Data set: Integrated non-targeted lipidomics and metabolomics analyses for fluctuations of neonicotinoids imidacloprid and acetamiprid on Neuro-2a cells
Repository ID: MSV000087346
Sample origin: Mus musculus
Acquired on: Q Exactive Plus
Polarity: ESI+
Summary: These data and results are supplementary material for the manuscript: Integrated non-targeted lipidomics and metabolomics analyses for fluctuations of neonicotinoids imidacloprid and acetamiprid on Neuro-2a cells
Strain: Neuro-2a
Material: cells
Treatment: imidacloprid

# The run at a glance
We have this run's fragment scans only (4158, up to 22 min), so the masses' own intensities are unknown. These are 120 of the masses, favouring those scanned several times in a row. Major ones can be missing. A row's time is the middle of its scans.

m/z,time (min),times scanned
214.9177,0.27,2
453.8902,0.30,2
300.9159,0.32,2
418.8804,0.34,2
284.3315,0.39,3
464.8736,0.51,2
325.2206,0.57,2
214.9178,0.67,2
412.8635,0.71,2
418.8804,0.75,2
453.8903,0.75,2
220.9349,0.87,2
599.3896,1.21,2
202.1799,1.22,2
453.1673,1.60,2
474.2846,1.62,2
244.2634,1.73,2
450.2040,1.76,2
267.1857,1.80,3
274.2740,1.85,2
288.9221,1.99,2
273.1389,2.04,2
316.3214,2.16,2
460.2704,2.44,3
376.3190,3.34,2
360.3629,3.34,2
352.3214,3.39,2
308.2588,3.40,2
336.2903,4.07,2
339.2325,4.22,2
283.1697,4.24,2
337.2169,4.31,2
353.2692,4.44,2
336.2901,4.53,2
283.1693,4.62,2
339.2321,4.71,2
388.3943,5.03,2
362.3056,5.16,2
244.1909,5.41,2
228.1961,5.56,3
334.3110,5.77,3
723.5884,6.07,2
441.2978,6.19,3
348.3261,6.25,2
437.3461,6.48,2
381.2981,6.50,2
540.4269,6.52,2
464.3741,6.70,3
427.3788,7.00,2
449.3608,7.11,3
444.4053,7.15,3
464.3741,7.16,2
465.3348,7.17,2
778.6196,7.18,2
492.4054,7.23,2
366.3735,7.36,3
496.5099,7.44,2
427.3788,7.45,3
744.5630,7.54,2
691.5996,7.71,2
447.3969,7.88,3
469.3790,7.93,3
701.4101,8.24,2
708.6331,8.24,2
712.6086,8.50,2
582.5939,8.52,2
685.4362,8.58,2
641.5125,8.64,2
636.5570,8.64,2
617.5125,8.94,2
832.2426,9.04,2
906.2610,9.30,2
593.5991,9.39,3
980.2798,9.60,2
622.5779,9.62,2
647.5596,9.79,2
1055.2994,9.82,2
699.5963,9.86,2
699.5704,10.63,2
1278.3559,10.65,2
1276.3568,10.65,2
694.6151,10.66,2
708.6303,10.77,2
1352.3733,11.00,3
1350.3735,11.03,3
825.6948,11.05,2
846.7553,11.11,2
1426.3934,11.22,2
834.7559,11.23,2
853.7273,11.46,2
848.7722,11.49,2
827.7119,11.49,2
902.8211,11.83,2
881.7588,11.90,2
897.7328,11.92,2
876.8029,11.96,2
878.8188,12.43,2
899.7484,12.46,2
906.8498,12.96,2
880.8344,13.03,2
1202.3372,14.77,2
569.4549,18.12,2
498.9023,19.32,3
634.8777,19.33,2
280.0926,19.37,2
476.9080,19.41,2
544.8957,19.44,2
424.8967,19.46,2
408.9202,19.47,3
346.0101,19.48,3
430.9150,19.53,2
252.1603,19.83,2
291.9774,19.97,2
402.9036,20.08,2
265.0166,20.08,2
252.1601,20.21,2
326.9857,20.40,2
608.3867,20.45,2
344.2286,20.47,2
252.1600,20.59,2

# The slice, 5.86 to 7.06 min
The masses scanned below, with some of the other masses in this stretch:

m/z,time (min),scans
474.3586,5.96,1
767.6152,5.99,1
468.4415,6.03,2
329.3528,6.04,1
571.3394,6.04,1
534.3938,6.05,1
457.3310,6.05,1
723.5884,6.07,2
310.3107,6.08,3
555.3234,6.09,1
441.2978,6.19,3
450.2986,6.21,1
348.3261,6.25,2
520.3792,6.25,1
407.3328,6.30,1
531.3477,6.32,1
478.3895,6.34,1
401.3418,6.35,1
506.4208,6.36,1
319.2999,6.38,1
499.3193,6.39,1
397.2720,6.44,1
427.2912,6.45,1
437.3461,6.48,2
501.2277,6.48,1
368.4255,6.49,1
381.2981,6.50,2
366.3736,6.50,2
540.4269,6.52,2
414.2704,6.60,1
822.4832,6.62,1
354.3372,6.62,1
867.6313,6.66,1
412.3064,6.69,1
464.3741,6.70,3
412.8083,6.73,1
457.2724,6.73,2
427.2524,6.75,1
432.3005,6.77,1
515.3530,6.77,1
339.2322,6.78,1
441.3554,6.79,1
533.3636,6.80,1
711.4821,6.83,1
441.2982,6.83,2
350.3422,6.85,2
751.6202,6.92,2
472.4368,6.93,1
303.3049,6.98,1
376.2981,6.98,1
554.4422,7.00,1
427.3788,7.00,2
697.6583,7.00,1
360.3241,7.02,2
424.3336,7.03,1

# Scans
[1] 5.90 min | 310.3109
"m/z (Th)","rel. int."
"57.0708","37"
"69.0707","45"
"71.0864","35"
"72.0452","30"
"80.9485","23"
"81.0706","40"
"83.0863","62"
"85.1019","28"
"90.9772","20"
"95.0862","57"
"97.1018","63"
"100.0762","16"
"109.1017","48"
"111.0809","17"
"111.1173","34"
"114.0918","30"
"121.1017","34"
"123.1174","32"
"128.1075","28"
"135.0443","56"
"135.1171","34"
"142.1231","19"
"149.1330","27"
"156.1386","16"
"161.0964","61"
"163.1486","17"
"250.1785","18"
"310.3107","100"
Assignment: The ion is C20H40NO+.

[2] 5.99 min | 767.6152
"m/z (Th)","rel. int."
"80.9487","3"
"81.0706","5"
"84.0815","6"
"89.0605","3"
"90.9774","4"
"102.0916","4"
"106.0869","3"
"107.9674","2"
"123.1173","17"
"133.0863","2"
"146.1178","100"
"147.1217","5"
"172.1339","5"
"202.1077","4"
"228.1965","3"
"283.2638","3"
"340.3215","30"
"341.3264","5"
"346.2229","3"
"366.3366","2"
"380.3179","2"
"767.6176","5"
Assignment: Small ions: 172.1339 C9H18NO2+, 84.0815 C5H10N+.

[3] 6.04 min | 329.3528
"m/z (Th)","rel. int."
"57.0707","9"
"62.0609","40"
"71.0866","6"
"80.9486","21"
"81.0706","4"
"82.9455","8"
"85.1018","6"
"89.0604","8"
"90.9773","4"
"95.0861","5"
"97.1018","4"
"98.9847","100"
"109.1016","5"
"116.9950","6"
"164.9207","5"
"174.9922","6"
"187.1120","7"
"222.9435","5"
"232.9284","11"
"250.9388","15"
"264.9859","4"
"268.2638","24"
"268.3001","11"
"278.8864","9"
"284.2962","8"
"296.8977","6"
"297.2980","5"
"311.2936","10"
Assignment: Small ions: 89.0604 C4H9O2+, 85.1018 C6H13+, 62.0609 C2H8NO+, 57.0707 C4H9+.

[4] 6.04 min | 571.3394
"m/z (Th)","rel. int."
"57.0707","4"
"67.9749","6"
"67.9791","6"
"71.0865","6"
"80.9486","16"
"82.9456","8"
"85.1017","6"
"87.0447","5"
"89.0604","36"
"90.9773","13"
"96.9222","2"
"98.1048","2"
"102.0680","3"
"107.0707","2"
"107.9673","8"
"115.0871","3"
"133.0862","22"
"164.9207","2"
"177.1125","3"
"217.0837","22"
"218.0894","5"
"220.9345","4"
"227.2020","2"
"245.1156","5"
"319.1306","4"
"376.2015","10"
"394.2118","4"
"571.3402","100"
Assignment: Small ions: 89.0604 C4H9O2+, 87.0447 C4H7O2+, 85.1017 C6H13+, 71.0865 C5H11+, 57.0707 C4H9+.

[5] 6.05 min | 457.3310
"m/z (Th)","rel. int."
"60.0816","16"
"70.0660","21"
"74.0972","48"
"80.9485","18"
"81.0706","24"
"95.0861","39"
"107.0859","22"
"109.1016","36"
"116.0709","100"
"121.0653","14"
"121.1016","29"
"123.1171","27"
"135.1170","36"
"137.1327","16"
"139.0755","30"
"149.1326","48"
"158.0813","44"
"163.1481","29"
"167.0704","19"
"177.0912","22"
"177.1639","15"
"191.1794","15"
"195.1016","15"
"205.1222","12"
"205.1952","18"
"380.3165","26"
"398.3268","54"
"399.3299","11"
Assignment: Small ions: 149.1326 C11H17+, 135.1170 C10H15+, 116.0709 C5H10NO2+, 95.0861 C7H11+, 74.0972 C4H12N+.

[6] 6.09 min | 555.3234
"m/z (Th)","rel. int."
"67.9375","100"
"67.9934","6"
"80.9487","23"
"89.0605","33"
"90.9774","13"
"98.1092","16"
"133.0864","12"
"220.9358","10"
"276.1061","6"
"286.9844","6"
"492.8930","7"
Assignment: Best ion formula, uncertain: C35H48KO3+. Another ion of the same compound would help confirm this. Much of the strong signal is not assigned to this ion.

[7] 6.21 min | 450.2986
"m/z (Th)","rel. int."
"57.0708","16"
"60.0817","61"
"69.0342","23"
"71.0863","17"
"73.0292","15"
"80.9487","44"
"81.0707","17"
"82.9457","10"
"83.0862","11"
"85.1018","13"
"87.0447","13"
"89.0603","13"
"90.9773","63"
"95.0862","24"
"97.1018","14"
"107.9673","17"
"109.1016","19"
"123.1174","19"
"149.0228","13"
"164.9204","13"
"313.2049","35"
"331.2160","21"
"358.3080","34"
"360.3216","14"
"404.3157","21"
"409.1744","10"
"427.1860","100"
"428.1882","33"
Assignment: Small ions: 109.1016 C8H13+, 95.0862 C7H11+, 71.0863 C5H11+, 69.0342 C4H5O+, 60.0817 C3H10N+.

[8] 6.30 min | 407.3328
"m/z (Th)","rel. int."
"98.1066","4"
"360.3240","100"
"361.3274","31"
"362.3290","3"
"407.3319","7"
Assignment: The ion is C23H45NNaO3+. The selected precursor is its M+1 isotope peak.

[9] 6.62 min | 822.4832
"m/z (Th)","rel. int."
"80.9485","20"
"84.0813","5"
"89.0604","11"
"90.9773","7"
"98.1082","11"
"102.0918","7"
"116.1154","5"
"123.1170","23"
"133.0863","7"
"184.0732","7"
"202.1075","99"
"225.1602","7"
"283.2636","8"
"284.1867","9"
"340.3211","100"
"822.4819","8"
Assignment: Small ions: 133.0863 C6H13O3+, 102.0918 C5H12NO+, 89.0604 C4H9O2+.

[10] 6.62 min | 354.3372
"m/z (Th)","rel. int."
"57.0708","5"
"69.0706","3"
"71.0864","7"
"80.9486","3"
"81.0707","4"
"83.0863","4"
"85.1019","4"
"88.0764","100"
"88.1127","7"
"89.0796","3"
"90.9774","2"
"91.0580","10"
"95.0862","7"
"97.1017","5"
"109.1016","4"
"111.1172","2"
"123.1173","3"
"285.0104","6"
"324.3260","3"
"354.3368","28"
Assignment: Ion C22H44NO2+, likely [M+H]+ of C22H43NO2; structure open.
Structure candidates for C22H43NO2 [M+H]+, most likely first:
  27% 1-morpholin-4-yloctadecan-1-one, CCCCCCCCCCCCCCCCCC(=O)N1CCOCC1
  73% other

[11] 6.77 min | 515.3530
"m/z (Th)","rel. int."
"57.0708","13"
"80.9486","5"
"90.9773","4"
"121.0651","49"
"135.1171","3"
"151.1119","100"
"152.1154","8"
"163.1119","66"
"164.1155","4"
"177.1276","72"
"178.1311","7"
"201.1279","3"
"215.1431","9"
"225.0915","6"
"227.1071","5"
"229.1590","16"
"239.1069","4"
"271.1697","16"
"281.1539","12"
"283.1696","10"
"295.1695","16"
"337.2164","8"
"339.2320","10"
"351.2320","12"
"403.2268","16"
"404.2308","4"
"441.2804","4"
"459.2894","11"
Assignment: Small ions: 121.0651 C8H9O+, 57.0708 C4H9+. Candidate ion formulas, none certain: C35H47O3+ 0.74. If right, neutral C35H46O3, [M+H]+.

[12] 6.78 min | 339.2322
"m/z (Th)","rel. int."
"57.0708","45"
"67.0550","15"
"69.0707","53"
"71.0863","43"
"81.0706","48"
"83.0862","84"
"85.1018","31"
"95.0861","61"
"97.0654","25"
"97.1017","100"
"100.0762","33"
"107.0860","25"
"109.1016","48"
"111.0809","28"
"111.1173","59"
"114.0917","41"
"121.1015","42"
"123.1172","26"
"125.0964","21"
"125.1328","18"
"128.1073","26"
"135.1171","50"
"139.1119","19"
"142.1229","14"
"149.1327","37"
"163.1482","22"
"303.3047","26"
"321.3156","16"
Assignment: Small ions: 111.1173 C8H15+, 97.1017 C7H13+, 95.0861 C7H11+, 83.0862 C6H11+, 69.0707 C5H9+.

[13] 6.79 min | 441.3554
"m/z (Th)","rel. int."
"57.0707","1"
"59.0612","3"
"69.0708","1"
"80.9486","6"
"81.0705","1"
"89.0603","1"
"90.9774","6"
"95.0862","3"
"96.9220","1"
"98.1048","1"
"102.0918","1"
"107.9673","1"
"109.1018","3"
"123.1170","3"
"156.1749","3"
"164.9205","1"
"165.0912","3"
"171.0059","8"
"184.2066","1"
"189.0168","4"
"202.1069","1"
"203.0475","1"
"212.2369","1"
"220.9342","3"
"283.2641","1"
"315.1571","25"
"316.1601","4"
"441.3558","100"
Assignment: Small ions: 156.1749 C10H22N+, 109.1018 C8H13+, 95.0862 C7H11+, 69.0708 C5H9+, 59.0612 C2H7N2+.

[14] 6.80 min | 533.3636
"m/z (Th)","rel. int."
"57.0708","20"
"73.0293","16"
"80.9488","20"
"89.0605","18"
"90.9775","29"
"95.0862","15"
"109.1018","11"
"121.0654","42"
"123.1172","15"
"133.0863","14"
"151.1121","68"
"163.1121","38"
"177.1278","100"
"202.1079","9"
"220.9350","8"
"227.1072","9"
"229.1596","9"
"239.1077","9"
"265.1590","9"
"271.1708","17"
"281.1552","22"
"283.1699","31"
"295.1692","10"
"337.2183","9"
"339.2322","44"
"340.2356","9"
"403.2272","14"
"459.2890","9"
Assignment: Small ions: 151.1121 C10H15O+, 121.0654 C8H9O+, 89.0605 C4H9O2+, 73.0293 C3H5O2+, 57.0708 C4H9+.

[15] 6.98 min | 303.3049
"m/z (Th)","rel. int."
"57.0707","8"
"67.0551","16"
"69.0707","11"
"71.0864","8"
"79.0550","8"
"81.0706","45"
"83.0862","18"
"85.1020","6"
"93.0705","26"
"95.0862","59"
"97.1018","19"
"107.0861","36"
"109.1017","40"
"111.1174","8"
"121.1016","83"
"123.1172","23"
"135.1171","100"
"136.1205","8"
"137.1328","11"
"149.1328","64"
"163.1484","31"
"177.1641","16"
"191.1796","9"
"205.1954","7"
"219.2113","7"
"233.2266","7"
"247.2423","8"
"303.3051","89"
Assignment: The ion is C22H39+.
Structure candidates for C22H38 [M+H]+, most likely first:
  11% CCC=CCC=CCC=CCC=CCCCCCCCCC (in silico)
  89% other

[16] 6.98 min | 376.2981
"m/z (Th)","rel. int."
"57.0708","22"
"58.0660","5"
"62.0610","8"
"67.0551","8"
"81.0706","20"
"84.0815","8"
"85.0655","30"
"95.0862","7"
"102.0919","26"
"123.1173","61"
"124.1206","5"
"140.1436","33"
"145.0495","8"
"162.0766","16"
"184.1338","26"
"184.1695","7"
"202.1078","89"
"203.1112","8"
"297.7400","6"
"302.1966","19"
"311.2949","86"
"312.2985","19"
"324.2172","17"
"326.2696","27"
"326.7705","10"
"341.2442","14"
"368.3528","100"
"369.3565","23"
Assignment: The ion is C22H43KNO+. Another ion of the same compound would help confirm this. Much of the strong signal is not assigned to this ion.

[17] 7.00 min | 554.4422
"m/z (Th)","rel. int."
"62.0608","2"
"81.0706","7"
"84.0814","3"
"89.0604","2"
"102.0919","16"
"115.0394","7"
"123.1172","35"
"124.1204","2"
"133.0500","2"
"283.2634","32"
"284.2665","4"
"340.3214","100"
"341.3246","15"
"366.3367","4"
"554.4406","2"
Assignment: The ion is C32H60NO6+. Class: Fatty Acyls.

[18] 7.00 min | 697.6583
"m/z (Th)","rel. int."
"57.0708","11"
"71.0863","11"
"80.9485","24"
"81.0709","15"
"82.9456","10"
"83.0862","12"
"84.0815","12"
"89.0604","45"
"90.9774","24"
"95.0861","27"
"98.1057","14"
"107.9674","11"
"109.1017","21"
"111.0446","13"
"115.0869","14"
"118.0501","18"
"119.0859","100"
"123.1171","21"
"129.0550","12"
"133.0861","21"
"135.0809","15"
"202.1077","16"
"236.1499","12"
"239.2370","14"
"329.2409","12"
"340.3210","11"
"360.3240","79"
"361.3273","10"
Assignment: [2M+Na]+ of FA 22:1 amide, C22H43NO. Another ion of the same compound would help confirm this.

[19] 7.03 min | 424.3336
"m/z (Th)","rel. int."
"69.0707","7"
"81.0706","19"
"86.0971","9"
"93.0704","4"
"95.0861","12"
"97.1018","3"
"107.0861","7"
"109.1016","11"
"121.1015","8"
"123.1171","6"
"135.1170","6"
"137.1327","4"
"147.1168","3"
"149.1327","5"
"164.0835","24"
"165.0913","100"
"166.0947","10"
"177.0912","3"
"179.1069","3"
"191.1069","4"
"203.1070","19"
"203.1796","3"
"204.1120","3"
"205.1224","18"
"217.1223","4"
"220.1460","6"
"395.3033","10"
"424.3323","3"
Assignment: Level 4: C29H44O2+.

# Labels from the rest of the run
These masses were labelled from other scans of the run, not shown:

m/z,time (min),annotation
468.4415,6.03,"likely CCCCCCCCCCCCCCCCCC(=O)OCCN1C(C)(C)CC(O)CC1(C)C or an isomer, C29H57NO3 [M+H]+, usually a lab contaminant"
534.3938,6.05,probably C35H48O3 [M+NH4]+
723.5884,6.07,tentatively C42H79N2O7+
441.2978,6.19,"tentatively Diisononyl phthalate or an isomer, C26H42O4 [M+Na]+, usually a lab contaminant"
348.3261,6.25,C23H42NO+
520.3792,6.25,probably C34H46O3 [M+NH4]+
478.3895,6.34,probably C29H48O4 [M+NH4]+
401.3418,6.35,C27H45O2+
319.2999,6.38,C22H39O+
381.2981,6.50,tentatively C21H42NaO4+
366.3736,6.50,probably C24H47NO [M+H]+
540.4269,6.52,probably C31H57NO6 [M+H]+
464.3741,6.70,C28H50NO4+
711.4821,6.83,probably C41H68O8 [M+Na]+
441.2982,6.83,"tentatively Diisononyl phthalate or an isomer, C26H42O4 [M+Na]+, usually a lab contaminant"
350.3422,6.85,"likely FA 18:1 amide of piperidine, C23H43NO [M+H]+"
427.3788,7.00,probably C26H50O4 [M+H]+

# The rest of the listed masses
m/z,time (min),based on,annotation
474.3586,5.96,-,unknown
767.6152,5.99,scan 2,unknown
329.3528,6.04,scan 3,unknown
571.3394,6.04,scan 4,unknown
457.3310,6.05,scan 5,unknown
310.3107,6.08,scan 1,C20H40NO+
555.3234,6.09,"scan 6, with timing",probably [M+K]+ of the molecule that gives 534.3938 (C35H48O3)
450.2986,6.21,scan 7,unknown
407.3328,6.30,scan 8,perhaps an isotope peak of C23H45NNaO3+
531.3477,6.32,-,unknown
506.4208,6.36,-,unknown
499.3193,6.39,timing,probably [M+K]+ of the molecule that gives 478.3895 (C29H48O4)
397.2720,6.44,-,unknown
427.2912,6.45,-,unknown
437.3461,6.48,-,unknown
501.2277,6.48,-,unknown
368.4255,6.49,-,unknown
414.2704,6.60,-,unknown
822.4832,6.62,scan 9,unknown
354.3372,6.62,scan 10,probably C22H43NO2 [M+H]+
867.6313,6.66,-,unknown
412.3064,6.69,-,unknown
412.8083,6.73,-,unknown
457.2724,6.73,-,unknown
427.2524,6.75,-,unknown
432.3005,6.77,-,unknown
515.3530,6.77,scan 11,unknown
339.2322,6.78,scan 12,unknown
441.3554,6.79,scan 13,unknown
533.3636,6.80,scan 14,unknown
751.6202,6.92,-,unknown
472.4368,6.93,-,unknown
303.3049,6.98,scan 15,C22H39+
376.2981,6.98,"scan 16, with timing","probably [M+K]+ of the molecule that gives 697.6583 (likely FA 22:1 amide), usually a lab contaminant"
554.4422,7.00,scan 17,C32H60NO6+
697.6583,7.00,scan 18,"likely FA 22:1 amide, C22H43NO [2M+Na]+, usually a lab contaminant"
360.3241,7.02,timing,"probably [M+Na]+ of the molecule that gives 697.6583 (likely FA 22:1 amide), usually a lab contaminant"
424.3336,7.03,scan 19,C29H44O2+

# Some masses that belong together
- At 6.05 min, 2 masses probably come from one molecule, C35H48O3: 534.3938 [M+NH4]+ and 555.3234 [M+K]+.
- At 6.34 min, 2 masses probably come from one molecule, C29H48O4: 478.3895 [M+NH4]+ and 499.3193 [M+K]+.
- At 7.00 min, 3 masses probably come from one molecule, likely FA 22:1 amide (C22H43NO), usually a lab contaminant: 697.6583 [2M+Na]+, 360.3241 [M+Na]+ and 376.2981 [M+K]+.